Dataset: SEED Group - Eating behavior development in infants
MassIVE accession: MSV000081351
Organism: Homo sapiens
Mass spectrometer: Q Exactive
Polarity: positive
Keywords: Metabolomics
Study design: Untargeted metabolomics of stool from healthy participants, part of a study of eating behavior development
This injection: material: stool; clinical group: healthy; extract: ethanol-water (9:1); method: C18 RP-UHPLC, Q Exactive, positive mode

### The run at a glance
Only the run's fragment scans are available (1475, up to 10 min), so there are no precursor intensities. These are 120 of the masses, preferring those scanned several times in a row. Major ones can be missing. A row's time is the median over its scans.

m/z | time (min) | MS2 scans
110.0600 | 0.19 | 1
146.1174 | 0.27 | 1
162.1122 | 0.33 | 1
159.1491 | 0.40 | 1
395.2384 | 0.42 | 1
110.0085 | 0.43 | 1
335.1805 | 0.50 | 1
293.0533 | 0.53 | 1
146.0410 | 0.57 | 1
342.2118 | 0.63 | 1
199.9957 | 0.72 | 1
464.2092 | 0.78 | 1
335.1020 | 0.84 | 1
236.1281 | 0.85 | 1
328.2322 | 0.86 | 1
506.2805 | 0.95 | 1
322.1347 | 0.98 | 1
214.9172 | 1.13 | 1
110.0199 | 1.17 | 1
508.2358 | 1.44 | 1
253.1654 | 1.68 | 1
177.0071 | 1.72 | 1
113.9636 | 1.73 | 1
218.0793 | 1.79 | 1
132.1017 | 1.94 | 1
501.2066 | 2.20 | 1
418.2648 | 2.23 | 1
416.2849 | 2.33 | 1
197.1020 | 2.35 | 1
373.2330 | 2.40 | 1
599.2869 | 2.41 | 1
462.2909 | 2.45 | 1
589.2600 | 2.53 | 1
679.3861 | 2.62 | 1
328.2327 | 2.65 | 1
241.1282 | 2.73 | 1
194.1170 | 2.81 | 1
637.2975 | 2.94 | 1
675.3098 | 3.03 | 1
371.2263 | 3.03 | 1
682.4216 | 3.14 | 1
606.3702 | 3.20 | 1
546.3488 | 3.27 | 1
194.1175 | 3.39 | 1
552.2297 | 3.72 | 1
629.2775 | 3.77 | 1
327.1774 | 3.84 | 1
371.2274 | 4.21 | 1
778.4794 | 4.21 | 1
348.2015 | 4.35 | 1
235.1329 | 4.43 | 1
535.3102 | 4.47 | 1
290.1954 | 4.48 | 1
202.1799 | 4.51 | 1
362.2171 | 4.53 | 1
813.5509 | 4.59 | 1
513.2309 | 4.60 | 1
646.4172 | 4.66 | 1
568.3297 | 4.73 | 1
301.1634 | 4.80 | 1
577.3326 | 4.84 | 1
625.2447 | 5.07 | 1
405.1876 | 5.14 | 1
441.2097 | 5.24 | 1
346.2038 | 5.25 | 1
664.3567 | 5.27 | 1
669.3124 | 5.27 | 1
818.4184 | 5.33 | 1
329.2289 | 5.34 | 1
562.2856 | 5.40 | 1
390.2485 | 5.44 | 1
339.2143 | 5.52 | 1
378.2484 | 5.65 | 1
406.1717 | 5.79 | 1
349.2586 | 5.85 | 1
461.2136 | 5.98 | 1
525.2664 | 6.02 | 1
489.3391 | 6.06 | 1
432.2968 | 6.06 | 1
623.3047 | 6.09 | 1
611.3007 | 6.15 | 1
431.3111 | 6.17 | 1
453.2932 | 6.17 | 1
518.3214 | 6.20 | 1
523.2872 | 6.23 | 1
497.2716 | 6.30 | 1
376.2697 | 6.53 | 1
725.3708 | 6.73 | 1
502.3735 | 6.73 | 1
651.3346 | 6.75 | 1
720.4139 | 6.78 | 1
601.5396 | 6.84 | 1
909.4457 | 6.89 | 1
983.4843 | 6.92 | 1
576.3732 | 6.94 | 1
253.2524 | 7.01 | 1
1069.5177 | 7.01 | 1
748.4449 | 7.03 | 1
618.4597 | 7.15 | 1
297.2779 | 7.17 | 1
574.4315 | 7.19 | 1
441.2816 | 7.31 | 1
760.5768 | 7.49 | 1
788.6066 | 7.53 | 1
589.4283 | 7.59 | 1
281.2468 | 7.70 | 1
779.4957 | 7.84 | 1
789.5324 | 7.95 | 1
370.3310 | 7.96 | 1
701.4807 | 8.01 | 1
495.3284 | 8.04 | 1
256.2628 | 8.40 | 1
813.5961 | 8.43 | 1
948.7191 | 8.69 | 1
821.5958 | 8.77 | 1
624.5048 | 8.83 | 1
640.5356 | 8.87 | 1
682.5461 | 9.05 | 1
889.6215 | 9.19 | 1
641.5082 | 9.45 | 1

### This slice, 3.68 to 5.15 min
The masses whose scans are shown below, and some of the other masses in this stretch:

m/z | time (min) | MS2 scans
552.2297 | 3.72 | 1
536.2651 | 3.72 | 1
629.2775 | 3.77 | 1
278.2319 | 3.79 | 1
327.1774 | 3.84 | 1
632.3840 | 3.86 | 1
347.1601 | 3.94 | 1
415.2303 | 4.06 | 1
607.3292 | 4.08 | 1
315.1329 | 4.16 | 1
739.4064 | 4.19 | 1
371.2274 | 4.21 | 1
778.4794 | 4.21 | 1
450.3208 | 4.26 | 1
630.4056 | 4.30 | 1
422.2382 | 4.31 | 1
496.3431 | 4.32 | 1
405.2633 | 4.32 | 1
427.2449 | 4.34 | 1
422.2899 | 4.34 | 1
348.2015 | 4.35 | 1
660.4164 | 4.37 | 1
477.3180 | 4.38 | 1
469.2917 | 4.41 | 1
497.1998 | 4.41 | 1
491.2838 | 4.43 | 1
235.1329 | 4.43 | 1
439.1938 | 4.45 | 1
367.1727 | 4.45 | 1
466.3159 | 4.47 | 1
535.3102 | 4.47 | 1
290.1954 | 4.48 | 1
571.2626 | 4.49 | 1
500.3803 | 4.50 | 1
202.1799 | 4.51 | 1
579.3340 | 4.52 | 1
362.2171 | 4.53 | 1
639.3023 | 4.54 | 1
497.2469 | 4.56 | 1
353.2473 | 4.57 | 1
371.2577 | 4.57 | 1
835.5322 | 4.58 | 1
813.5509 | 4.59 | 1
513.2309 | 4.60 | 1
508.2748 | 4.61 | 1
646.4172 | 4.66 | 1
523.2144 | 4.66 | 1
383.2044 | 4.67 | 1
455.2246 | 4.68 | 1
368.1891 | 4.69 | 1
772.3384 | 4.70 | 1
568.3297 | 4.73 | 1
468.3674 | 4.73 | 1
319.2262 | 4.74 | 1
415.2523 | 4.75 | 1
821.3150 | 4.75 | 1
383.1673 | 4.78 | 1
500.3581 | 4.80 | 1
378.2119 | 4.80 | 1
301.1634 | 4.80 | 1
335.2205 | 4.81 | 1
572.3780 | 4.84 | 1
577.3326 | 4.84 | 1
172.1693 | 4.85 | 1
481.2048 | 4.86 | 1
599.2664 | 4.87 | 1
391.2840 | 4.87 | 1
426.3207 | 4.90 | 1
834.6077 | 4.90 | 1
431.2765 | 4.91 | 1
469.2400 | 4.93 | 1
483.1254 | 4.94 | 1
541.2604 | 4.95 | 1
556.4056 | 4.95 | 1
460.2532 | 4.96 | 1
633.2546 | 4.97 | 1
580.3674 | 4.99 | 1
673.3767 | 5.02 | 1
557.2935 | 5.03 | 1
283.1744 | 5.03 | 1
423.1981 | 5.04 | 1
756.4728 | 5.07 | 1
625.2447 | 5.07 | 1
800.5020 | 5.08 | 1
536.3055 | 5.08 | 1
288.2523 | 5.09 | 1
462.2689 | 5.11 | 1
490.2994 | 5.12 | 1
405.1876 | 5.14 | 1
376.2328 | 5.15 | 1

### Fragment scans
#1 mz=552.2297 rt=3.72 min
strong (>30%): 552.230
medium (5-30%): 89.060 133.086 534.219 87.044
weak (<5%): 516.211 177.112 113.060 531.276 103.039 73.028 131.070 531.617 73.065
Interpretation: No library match. Formula: undetermined. Losses from the precursor: H2O to 534.219. Low-mass fragments fit 131.070 C6H11O3+, 113.060 C6H9O2+, 103.039 C4H7O3+, 89.060 C4H9O2+, 87.044 C4H7O2+, 73.028 C3H5O2+. Often a marker: 89.060 (polyethylene glycol unit); isomers are possible.

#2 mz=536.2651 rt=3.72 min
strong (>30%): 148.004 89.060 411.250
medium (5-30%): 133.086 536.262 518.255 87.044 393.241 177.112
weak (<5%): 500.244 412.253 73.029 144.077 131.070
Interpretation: Likely CC(CCC(=O)NCCS(=O)(=O)O)C1CCC2C3C(O)CC4CC(=O)CCC4(C)C3CC(O)C12C or a close isomer (C26H43NO7S, [M+Na]+). Likely class: Steroids and steroid derivatives.
Chance of each structure for C26H43NO7S [M+Na]+:
  CC(CCC(=O)NCCS(=O)(=O)O)C1CCC2C3C(O)CC4CC(=O)CCC4(C)C3CC(O)C12C (0.27)
  other (0.73)
Fragment ions:
  m/z 87.044 C4H7O2+
  m/z 411.250 C24H36NaO4+
  m/z 518.255 C26H41NNaO6S+
  m/z 536.262 C26H43NNaO7S+ (precursor)

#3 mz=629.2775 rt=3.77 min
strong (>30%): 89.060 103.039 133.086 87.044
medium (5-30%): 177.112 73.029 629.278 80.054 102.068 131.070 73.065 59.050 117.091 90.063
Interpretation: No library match. Ranked ion formulas (unconfirmed): C30H45O14+, score 0.31; C23H50O17P+, score 0.24. Low-mass fragments fit 103.039 C4H7O3+, 89.060 C4H9O2+, 87.044 C4H7O2+, 73.065 C4H9O+, 73.029 C3H5O2+, 59.050 C3H7O+. Often a marker: 89.060 (polyethylene glycol unit); isomers are possible.

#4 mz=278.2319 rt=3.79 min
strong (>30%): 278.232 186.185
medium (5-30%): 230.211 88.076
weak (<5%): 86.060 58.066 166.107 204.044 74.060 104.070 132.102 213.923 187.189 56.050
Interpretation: Likely formula C14H31NO4 ([M+H]+, ion C14H32NO4+). Likely class: Organonitrogen compounds.
Chance of each structure for C14H31NO4 [M+H]+:
  CCCCCCCC[N+]([O-])(CCO)CCOCCO (in silico) (0.18)
  3-[2,3-dihydroxypropyl(octyl)amino]propane-1,2-diol, CCCCCCCCN(CC(O)CO)CC(O)CO (0.04)
  other (0.78)
Fragment ions:
  m/z 56.050 C3H6N+
  m/z 58.066 C3H8N+
  m/z 74.060 C3H8NO+
  m/z 86.060 C4H8NO+
  m/z 88.076 C4H10NO+
  m/z 104.070 C4H10NO2+
  m/z 132.102 C6H14NO2+
  m/z 166.107 C6H16NO4+
  m/z 186.185 C11H24NO+
  m/z 230.211 C13H28NO2+
  m/z 278.232 C14H32NO4+ (precursor)

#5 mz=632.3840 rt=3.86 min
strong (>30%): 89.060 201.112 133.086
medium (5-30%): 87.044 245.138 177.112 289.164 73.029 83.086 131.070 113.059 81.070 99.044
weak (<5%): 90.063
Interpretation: Likely formula C28H54O14 ([M+NH4]+, ion C28H58NO14+).
Chance of each structure for C28H54O14 [M+NH4]+:
  O=C(CCCCCCC(=O)OCCOCCOCCOCCOCCO)OCCOCCOCCOCCOCCO (in silico) (0.13)
  O=C(O)CCCCCCC(=O)OCCOCCOCCOCCOCCOCCOCCOCCOCCOCCO (in silico) (0.06)
  other (0.81)
Fragment ions:
  m/z 73.029 C3H5O2+
  m/z 81.070 C6H9+
  m/z 83.086 C6H11+
  m/z 87.044 C4H7O2+
  m/z 89.060 C4H9O2+
  m/z 99.044 C5H7O2+
  m/z 113.059 C6H9O2+
  m/z 131.070 C6H11O3+
  m/z 177.112 C8H17O4+
  m/z 201.112 C10H17O4+
  m/z 245.138 C12H21O5+
  m/z 289.164 C14H25O6+

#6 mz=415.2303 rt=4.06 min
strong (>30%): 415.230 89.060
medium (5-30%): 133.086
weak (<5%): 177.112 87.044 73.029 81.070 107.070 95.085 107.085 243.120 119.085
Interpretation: Ion formula probably C19H36NaO8+. Another ion of the same compound would help confirm this.
Fragment ions:
  m/z 87.044 C4H7O2+
  m/z 89.060 C4H9O2+
  m/z 177.112 C8H17O4+
  m/z 415.230 C19H36NaO8+ (precursor)

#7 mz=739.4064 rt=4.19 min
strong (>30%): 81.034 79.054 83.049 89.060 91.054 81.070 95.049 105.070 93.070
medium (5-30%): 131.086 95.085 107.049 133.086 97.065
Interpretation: Likely formula C33H64O16 ([M+Na]+, ion C33H64NaO16+). Another ion of the same compound would help confirm this.
Fragment ions:
  m/z 79.054 C6H7+
  m/z 81.034 C5H5O+
  m/z 81.070 C6H9+
  m/z 83.049 C5H7O+
  m/z 89.060 C4H9O2+
  m/z 91.054 C7H7+
  m/z 93.070 C7H9+
  m/z 95.049 C6H7O+
  m/z 95.085 C7H11+
  m/z 97.065 C6H9O+
  m/z 105.070 C8H9+
  m/z 107.049 C7H7O+
  m/z 131.086 C10H11+

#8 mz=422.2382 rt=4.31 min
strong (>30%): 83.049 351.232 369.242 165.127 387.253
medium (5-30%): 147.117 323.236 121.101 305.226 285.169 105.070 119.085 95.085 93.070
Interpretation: Likely formula C19H32O9 ([M+NH4]+, ion C19H36NO9+).
Fragment ions:
  m/z 83.049 C5H7O+
  m/z 93.070 C7H9+
  m/z 95.085 C7H11+
  m/z 105.070 C8H9+
  m/z 119.085 C9H11+
  m/z 121.101 C9H13+
  m/z 147.117 C11H15+
  m/z 165.127 C11H17O+
  m/z 285.169 C15H25O5+

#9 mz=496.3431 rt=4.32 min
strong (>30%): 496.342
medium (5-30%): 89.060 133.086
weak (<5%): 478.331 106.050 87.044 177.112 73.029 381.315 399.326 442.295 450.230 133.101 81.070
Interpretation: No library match. Formula: undetermined. Low-mass fragments fit 106.050 C3H8NO3+, 89.060 C4H9O2+, 87.044 C4H7O2+, 81.070 C6H9+, 73.029 C3H5O2+. Often a marker: 89.060 (polyethylene glycol unit); isomers are possible.

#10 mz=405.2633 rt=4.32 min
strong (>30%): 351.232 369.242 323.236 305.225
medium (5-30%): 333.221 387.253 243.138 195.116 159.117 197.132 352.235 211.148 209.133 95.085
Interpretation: [M+H]+ of 3a-7,12-diketo-cholanic-acid (C24H36O5); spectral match. CC(CCC(=O)O)C1CCC2C3C(=O)CC4CC(O)CCC4(C)C3CC(=O)C12C.
Fragment ions:
  m/z 95.085 C7H11+
  m/z 159.117 C12H15+
  m/z 195.116 C15H15+
  m/z 197.132 C15H17+
  m/z 209.133 C16H17+
  m/z 211.148 C16H19+
  m/z 243.138 C16H19O2+
  m/z 305.225 C23H29+
  m/z 323.236 C23H31O+
  m/z 333.221 C24H29O+
  m/z 351.232 C24H31O2+
  m/z 369.242 C24H33O3+
  m/z 387.253 C24H35O4+

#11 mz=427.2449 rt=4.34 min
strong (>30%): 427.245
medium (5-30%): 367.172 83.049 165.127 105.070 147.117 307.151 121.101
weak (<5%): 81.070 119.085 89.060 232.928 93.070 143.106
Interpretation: Comes out with scan 10, and the two masses fit one molecule, C24H36O5, as [M+H]+ there and [M+Na]+ here. So this ion is probably C24H36NaO5+.
Fragment ions:
  m/z 81.070 C6H9+
  m/z 83.049 C5H7O+
  m/z 93.070 C7H9+
  m/z 105.070 C8H9+
  m/z 119.085 C9H11+
  m/z 121.101 C9H13+
  m/z 143.106 C8H15O2+
  m/z 147.117 C11H15+
  m/z 165.127 C11H17O+
  m/z 307.151 C15H24NaO5+
  m/z 427.245 C24H36NaO5+ (precursor)

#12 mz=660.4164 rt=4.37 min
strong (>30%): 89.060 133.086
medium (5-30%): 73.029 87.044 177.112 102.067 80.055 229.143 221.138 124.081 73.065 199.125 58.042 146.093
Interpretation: Likely formula C30H58O14 ([M+NH4]+, ion C30H62NO14+).
Fragment ions:
  m/z 73.029 C3H5O2+
  m/z 73.065 C4H9O+
  m/z 87.044 C4H7O2+
  m/z 89.060 C4H9O2+
  m/z 177.112 C8H17O4+
  m/z 221.138 C10H21O5+
  m/z 229.143 C12H21O4+

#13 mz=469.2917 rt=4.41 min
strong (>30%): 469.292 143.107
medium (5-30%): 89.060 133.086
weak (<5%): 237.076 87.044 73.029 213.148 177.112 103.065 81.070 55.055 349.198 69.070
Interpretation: Ion formula probably C27H42NaO5+. Another ion of the same compound would help confirm this.
Fragment ions:
  m/z 55.055 C4H7+
  m/z 73.029 C3H5O2+
  m/z 81.070 C6H9+
  m/z 87.044 C4H7O2+
  m/z 143.107 C8H15O2+
  m/z 213.148 C12H21O3+
  m/z 237.076 C12H13O5+
  m/z 349.198 C18H30NaO5+
  m/z 469.292 C27H42NaO5+ (precursor)

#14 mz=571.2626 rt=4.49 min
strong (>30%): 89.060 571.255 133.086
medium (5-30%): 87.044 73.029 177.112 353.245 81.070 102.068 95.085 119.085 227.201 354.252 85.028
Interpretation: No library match. Formula: undetermined. Low-mass fragments fit 119.085 C9H11+, 95.085 C7H11+, 89.060 C4H9O2+, 87.044 C4H7O2+, 85.028 C4H5O2+, 81.070 C6H9+, 73.029 C3H5O2+. Often a marker: 89.060 (polyethylene glycol unit); isomers are possible.

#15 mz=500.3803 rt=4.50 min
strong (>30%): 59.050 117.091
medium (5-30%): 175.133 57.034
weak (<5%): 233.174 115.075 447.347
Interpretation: [M+NH4]+ of C24H50O9, probably PPG (8), CC(O)COC(C)COC(C)COC(C)COC(C)COC(C)COC(C)COC(C)CO. Likely class: Organooxygen compounds.
Chance of each structure for C24H50O9 [M+NH4]+:
  PPG (8), CC(O)COC(C)COC(C)COC(C)COC(C)COC(C)COC(C)COC(C)CO (0.72)
  CC(O)COC(C)COC(C)COC(C)COCC(C)OCC(C)OCC(C)OCC(C)O (0.06)
  other (0.22)
Fragment ions:
  m/z 57.034 C3H5O+
  m/z 59.050 C3H7O+
  m/z 117.091 C6H13O2+
  m/z 175.133 C9H19O3+
  m/z 233.174 C12H25O4+

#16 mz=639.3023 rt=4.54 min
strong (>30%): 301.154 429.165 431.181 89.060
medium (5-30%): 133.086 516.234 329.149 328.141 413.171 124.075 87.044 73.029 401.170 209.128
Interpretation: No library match. Formula: undetermined. Low-mass fragments fit 89.060 C4H9O2+, 87.044 C4H7O2+, 73.029 C3H5O2+. Often a marker: 89.060 (polyethylene glycol unit); isomers are possible.

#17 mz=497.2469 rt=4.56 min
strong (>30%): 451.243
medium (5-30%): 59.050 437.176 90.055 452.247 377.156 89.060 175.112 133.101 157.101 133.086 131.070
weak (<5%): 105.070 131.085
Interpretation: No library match. Ranked ion formulas (unconfirmed): C28H37N2O4S+, score 0.64. The first would be C28H36N2O4S as [M+H]+. Under C28H37N2O4S+: fragments: 451.243 C27H35N2O2S+, 437.176 C26H29O4S+, 377.156 C24H25O2S+, 175.112 C12H15O+, 157.101 C12H13+, 131.070 C6H11O3+, 105.070 C8H9+, 90.055 C3H8NO2+, 59.050 C3H7O+. Losses from the precursor: CH2O2 to 451.243.

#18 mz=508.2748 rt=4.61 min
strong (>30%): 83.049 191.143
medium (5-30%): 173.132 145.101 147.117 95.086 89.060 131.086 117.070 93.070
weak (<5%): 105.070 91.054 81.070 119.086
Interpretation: Likely formula C23H38O11 ([M+NH4]+, ion C23H42NO11+).
Fragment ions:
  m/z 81.070 C6H9+
  m/z 83.049 C5H7O+
  m/z 89.060 C4H9O2+
  m/z 91.054 C7H7+
  m/z 93.070 C7H9+
  m/z 95.086 C7H11+
  m/z 105.070 C8H9+
  m/z 117.070 C9H9+
  m/z 119.086 C9H11+
  m/z 131.086 C10H11+
  m/z 145.101 C11H13+
  m/z 147.117 C11H15+
  m/z 173.132 C13H17+
  m/z 191.143 C13H19O+

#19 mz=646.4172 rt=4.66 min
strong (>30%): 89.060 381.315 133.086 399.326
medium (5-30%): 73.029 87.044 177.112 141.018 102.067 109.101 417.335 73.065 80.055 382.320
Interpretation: Likely formula C33H56O11 ([M+NH4]+, ion C33H60NO11+). Likely class: Steroids and steroid derivatives.
Fragment ions:
  m/z 73.029 C3H5O2+
  m/z 73.065 C4H9O+
  m/z 87.044 C4H7O2+
  m/z 89.060 C4H9O2+
  m/z 109.101 C8H13+
  m/z 141.018 C6H5O4+
  m/z 177.112 C8H17O4+
  m/z 417.335 C27H45O3+

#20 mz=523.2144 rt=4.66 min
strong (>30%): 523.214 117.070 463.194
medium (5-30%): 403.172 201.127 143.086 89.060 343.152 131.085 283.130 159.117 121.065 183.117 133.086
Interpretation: Likely formula C24H36O11 ([M+Na]+, ion C24H36NaO11+).
Fragment ions:
  m/z 89.060 C4H9O2+
  m/z 117.070 C9H9+
  m/z 121.065 C8H9O+
  m/z 131.085 C10H11+
  m/z 143.086 C11H11+
  m/z 159.117 C12H15+
  m/z 183.117 C14H15+
  m/z 201.127 C14H17O+
  m/z 283.130 C16H20NaO3+
  m/z 343.152 C18H24NaO5+
  m/z 403.172 C20H28NaO7+
  m/z 463.194 C22H32NaO9+
  m/z 523.214 C24H36NaO11+ (precursor)

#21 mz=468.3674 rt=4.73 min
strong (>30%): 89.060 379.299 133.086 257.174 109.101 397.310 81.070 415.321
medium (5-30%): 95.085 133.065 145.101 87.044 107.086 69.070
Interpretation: Likely formula C27H46O5 ([M+NH4]+, ion C27H50NO5+).
Fragment ions:
  m/z 69.070 C5H9+
  m/z 81.070 C6H9+
  m/z 87.044 C4H7O2+
  m/z 95.085 C7H11+
  m/z 107.086 C8H11+
  m/z 109.101 C8H13+
  m/z 133.065 C9H9O+
  m/z 145.101 C11H13+
  m/z 257.174 C14H25O4+
  m/z 379.299 C27H39O+
  m/z 397.310 C27H41O2+
  m/z 415.321 C27H43O3+

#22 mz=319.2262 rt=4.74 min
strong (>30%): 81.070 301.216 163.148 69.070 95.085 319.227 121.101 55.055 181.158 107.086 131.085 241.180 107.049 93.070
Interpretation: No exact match. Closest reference: FA 20:3;O ([M+H-H2O]+ 305.2475), shifted by +13.9793 (+O -H2). 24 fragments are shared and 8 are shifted. Ion formula C20H31O3+. The formula is firmer than the structure.
Fragment ions:
  m/z 55.055 C4H7+
  m/z 69.070 C5H9+
  m/z 81.070 C6H9+
  m/z 93.070 C7H9+
  m/z 95.085 C7H11+
  m/z 107.049 C7H7O+
  m/z 107.086 C8H11+
  m/z 121.101 C9H13+
  m/z 131.085 C10H11+
  m/z 163.148 C12H19+
  m/z 301.216 C20H29O2+
  m/z 319.227 C20H31O3+ (precursor)

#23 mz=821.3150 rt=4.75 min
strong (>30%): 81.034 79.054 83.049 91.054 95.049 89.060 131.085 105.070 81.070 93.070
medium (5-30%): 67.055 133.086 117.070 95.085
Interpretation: Ion formula probably C38H54NaO18+. Another ion of the same compound would help confirm this.
Fragment ions:
  m/z 67.055 C5H7+
  m/z 79.054 C6H7+
  m/z 81.034 C5H5O+
  m/z 81.070 C6H9+
  m/z 83.049 C5H7O+
  m/z 89.060 C4H9O2+
  m/z 91.054 C7H7+
  m/z 93.070 C7H9+
  m/z 95.049 C6H7O+
  m/z 95.085 C7H11+
  m/z 105.070 C8H9+
  m/z 117.070 C9H9+
  m/z 131.085 C10H11+

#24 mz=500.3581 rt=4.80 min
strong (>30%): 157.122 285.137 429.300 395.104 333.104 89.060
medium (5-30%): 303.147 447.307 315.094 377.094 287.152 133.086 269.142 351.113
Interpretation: Likely formula C27H46O7 ([M+NH4]+, ion C27H50NO7+).

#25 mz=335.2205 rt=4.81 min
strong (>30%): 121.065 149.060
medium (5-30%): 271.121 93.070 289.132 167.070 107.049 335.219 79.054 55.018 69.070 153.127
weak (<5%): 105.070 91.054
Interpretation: Ion formula probably C20H31O4+. This scan alone may not settle the call.
Fragment ions:
  m/z 55.018 C3H3O+
  m/z 69.070 C5H9+
  m/z 79.054 C6H7+
  m/z 93.070 C7H9+
  m/z 105.070 C8H9+
  m/z 107.049 C7H7O+
  m/z 121.065 C8H9O+
  m/z 149.060 C9H9O2+
  m/z 153.127 C10H17O+
  m/z 167.070 C9H11O3+
  m/z 335.219 C20H31O4+ (precursor)

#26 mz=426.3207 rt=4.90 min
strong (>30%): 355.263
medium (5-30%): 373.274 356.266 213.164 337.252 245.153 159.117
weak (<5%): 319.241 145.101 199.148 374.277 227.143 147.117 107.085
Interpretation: [M+NH4]+, C24H40O5, CC(CCC(=O)O)C1CCC2C3C(O)CC4CC(O)CCC4(C)C3CC(O)C12C, cholic acid [level 2].
Fragment ions:
  m/z 107.085 C8H11+
  m/z 145.101 C11H13+
  m/z 147.117 C11H15+
  m/z 159.117 C12H15+
  m/z 199.148 C15H19+
  m/z 213.164 C16H21+
  m/z 227.143 C16H19O+
  m/z 337.252 C24H33O+
  m/z 355.263 C24H35O2+
  m/z 373.274 C24H37O3+

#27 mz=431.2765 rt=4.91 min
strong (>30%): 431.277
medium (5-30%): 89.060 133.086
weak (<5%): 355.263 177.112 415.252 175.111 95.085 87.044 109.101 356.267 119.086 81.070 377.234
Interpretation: Elutes with scan 26, and together they fit one molecule, C24H40O5, as [M+NH4]+ there and [M+Na]+ here. That would make the ion C24H40NaO5+.
Fragment ions:
  m/z 81.070 C6H9+
  m/z 87.044 C4H7O2+
  m/z 95.085 C7H11+
  m/z 109.101 C8H13+
  m/z 119.086 C9H11+
  m/z 175.111 C12H15O+
  m/z 355.263 C24H35O2+
  m/z 431.277 C24H40NaO5+ (precursor)

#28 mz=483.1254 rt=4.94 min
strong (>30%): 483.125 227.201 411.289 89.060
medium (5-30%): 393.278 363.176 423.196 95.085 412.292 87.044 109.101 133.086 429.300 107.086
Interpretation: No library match. Formula: undetermined. Low-mass fragments fit 109.101 C8H13+, 107.086 C8H11+, 95.085 C7H11+, 89.060 C4H9O2+, 87.044 C4H7O2+. Often a marker: 89.060 (polyethylene glycol unit); isomers are possible.

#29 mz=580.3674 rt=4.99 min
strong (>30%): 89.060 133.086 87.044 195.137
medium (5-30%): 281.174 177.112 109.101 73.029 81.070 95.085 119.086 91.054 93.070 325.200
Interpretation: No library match. Ranked ion formulas (unconfirmed): C28H54NO11+, score 0.64. Under C28H54NO11+: assigned product ions: 281.174 C16H25O4+, 195.137 C12H19O2+, 177.112 C8H17O4+, 119.086 C9H11+, 109.101 C8H13+, 95.085 C7H11+, 93.070 C7H9+, 91.054 C7H7+, 89.060 C4H9O2+, 87.044 C4H7O2+, 81.070 C6H9+, 73.029 C3H5O2+.

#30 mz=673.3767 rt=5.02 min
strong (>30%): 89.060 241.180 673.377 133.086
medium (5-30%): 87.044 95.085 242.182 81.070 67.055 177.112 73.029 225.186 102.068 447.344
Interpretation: Likely formula C32H58O13 ([M+Na]+, ion C32H58NaO13+). Another ion of the same compound would help confirm this.
Fragment ions:
  m/z 67.055 C5H7+
  m/z 73.029 C3H5O2+
  m/z 81.070 C6H9+
  m/z 87.044 C4H7O2+
  m/z 89.060 C4H9O2+
  m/z 95.085 C7H11+
  m/z 177.112 C8H17O4+
  m/z 241.180 C14H25O3+
  m/z 447.344 C26H48NaO4+
  m/z 673.377 C32H58NaO13+ (precursor)

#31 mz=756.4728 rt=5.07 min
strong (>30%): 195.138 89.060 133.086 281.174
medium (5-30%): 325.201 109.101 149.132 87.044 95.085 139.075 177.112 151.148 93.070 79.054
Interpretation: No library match. Ranked ion formulas (unconfirmed): C36H70NO15+, score 0.43. Low-mass fragments fit 151.148 C11H19+, 149.132 C11H17+, 109.101 C8H13+, 95.085 C7H11+, 93.070 C7H9+, 89.060 C4H9O2+, 87.044 C4H7O2+, 79.054 C6H7+. Often a marker: 89.060 (polyethylene glycol unit); isomers are possible.

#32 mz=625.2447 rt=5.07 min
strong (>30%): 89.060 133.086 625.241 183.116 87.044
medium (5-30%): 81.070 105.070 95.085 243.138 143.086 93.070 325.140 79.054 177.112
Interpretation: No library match. Ranked ion formulas (unconfirmed): C28H42NaO14+, score 0.21. Low-mass fragments fit 143.086 C11H11+, 105.070 C8H9+, 95.085 C7H11+, 93.070 C7H9+, 89.060 C4H9O2+, 87.044 C4H7O2+, 81.070 C6H9+, 79.054 C6H7+. Often a marker: 89.060 (polyethylene glycol unit); isomers are possible.

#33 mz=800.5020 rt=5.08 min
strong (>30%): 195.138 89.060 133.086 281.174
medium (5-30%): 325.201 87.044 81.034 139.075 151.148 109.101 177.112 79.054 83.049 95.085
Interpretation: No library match. Formula: undetermined. Low-mass fragments fit 151.148 C11H19+, 109.101 C8H13+, 95.085 C7H11+, 89.060 C4H9O2+, 87.044 C4H7O2+, 83.049 C5H7O+, 81.034 C5H5O+, 79.054 C6H7+. Often a marker: 89.060 (polyethylene glycol unit); isomers are possible.

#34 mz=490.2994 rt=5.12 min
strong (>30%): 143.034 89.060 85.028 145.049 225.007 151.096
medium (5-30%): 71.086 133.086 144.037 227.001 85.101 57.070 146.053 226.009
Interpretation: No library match. Formula: undetermined. Low-mass fragments fit 89.060 C4H9O2+, 85.101 C6H13+, 85.028 C4H5O2+, 71.086 C5H11+, 57.070 C4H9+. Often a marker: 89.060 (polyethylene glycol unit); isomers are possible.

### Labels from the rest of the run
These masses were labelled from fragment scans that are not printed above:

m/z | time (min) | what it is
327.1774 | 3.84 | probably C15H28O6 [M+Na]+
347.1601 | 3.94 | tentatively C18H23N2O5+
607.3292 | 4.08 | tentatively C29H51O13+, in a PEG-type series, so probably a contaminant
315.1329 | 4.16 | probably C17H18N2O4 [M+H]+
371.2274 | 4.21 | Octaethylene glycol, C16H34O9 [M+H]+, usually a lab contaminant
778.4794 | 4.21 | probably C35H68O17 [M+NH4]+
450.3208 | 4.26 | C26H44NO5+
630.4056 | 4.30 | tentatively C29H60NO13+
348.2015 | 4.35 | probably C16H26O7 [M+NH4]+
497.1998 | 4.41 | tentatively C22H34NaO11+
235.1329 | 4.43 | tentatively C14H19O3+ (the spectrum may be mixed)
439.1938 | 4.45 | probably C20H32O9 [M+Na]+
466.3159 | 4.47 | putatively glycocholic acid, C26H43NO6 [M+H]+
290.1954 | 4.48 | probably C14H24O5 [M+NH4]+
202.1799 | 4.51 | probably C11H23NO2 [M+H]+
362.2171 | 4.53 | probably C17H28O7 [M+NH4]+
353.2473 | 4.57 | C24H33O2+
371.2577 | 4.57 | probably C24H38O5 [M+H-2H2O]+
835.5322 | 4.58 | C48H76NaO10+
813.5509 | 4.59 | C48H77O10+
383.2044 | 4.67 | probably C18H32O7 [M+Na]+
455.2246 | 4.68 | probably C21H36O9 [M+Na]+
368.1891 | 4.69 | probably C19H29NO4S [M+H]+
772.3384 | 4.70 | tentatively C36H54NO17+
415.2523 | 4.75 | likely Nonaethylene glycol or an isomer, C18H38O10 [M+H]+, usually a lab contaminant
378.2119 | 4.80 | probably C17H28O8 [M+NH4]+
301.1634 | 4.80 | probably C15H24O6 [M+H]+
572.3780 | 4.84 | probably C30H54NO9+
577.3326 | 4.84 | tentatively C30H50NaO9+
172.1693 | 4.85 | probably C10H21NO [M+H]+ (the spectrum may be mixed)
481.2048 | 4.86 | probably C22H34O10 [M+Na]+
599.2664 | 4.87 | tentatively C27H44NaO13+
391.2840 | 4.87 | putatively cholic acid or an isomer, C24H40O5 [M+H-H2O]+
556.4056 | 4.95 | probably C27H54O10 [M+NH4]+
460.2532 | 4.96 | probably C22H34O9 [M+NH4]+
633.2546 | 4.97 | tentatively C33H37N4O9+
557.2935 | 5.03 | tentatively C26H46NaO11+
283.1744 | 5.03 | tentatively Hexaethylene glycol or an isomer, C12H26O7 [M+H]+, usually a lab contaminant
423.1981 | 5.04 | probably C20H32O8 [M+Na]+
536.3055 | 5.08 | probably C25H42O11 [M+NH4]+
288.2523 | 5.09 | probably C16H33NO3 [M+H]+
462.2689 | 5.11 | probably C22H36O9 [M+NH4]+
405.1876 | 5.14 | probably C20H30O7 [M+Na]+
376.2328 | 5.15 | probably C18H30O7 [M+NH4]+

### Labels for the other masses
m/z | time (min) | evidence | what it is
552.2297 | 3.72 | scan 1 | unassigned
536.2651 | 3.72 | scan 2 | likely CC(CCC(=O)NCCS(=O)(=O)O)C1CCC2C3C(O)CC4CC(=O)CCC4(C)C3CC(O)C12C or an isomer, C26H43NO7S [M+Na]+
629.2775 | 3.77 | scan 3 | unassigned
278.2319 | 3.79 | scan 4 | probably C14H31NO4 [M+H]+
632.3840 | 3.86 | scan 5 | probably C28H54O14 [M+NH4]+
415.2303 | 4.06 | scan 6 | tentatively C19H36NaO8+
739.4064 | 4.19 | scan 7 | probably C33H64O16 [M+Na]+, in a PEG-type series, so probably a contaminant
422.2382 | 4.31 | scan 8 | probably C19H32O9 [M+NH4]+
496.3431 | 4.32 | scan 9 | unassigned
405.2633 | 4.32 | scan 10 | putatively 3a-7,12-diketo-cholanic-acid, C24H36O5 [M+H]+
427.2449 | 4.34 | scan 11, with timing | probably [M+Na]+ of the molecule that gives 405.2633 (putatively 3a-7,12-diketo-cholanic-acid)
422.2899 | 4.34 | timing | probably [M+NH4]+ of the molecule that gives 405.2633 (putatively 3a-7,12-diketo-cholanic-acid)
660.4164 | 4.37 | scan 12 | probably C30H58O14 [M+NH4]+
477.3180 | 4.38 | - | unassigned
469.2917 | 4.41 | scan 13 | tentatively C27H42NaO5+
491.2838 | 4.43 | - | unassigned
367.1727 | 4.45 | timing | probably [M+Na]+ of the molecule that gives 362.2171 (C17H28O7)
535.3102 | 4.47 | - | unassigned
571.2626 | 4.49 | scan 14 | unassigned
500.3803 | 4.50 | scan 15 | likely PPG (8), C24H50O9 [M+NH4]+, usually a lab contaminant
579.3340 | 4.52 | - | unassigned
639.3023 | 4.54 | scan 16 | unassigned
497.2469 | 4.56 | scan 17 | unassigned
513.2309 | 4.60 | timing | probably [M+Na]+ of the molecule that gives 508.2748 (C23H38O11)
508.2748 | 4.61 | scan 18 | probably C23H38O11 [M+NH4]+
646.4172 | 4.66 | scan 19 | probably C33H56O11 [M+NH4]+
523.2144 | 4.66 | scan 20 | probably C24H36O11 [M+Na]+
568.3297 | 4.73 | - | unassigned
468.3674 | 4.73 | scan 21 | probably C27H46O5 [M+NH4]+
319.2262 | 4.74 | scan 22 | C20H31O3+
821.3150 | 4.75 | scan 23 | tentatively C38H54NaO18+
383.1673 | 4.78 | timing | probably [M+Na]+ of the molecule that gives 378.2119 (C17H28O8)
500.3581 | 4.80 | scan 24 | probably C27H46O7 [M+NH4]+
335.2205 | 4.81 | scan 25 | tentatively C20H31O4+
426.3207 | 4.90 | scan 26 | putatively cholic acid, C24H40O5 [M+NH4]+
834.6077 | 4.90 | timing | probably [2M+NH4]+ of the molecule that gives 426.3207 (putatively cholic acid)
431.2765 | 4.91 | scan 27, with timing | probably [M+Na]+ of the molecule that gives 426.3207 (putatively cholic acid)
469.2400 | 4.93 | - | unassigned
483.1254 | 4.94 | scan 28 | unassigned
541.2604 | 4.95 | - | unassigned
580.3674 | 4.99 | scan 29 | unassigned
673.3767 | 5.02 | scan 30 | probably C32H58O13 [M+Na]+
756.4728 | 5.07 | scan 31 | unassigned
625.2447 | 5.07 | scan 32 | unassigned
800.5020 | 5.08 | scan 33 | unassigned
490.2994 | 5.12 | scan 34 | unassigned

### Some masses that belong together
- At 4.32 min, 3 masses probably come from one molecule, putatively 3a-7,12-diketo-cholanic-acid (C24H36O5): 405.2633 [M+H]+, 427.2449 [M+Na]+ and 422.2899 [M+NH4]+.
- At 4.53 min, 2 masses probably come from one molecule, C17H28O7: 362.2171 [M+NH4]+ and 367.1727 [M+Na]+.
- At 4.61 min, 2 masses probably come from one molecule, C23H38O11: 508.2748 [M+NH4]+ and 513.2309 [M+Na]+.
- At 4.80 min, 2 masses probably come from one molecule, C17H28O8: 378.2119 [M+NH4]+ and 383.1673 [M+Na]+.
- At 4.90 min, 3 masses probably come from one molecule, putatively cholic acid (C24H40O5): 426.3207 [M+NH4]+, 431.2765 [M+Na]+ and 834.6077 [2M+NH4]+.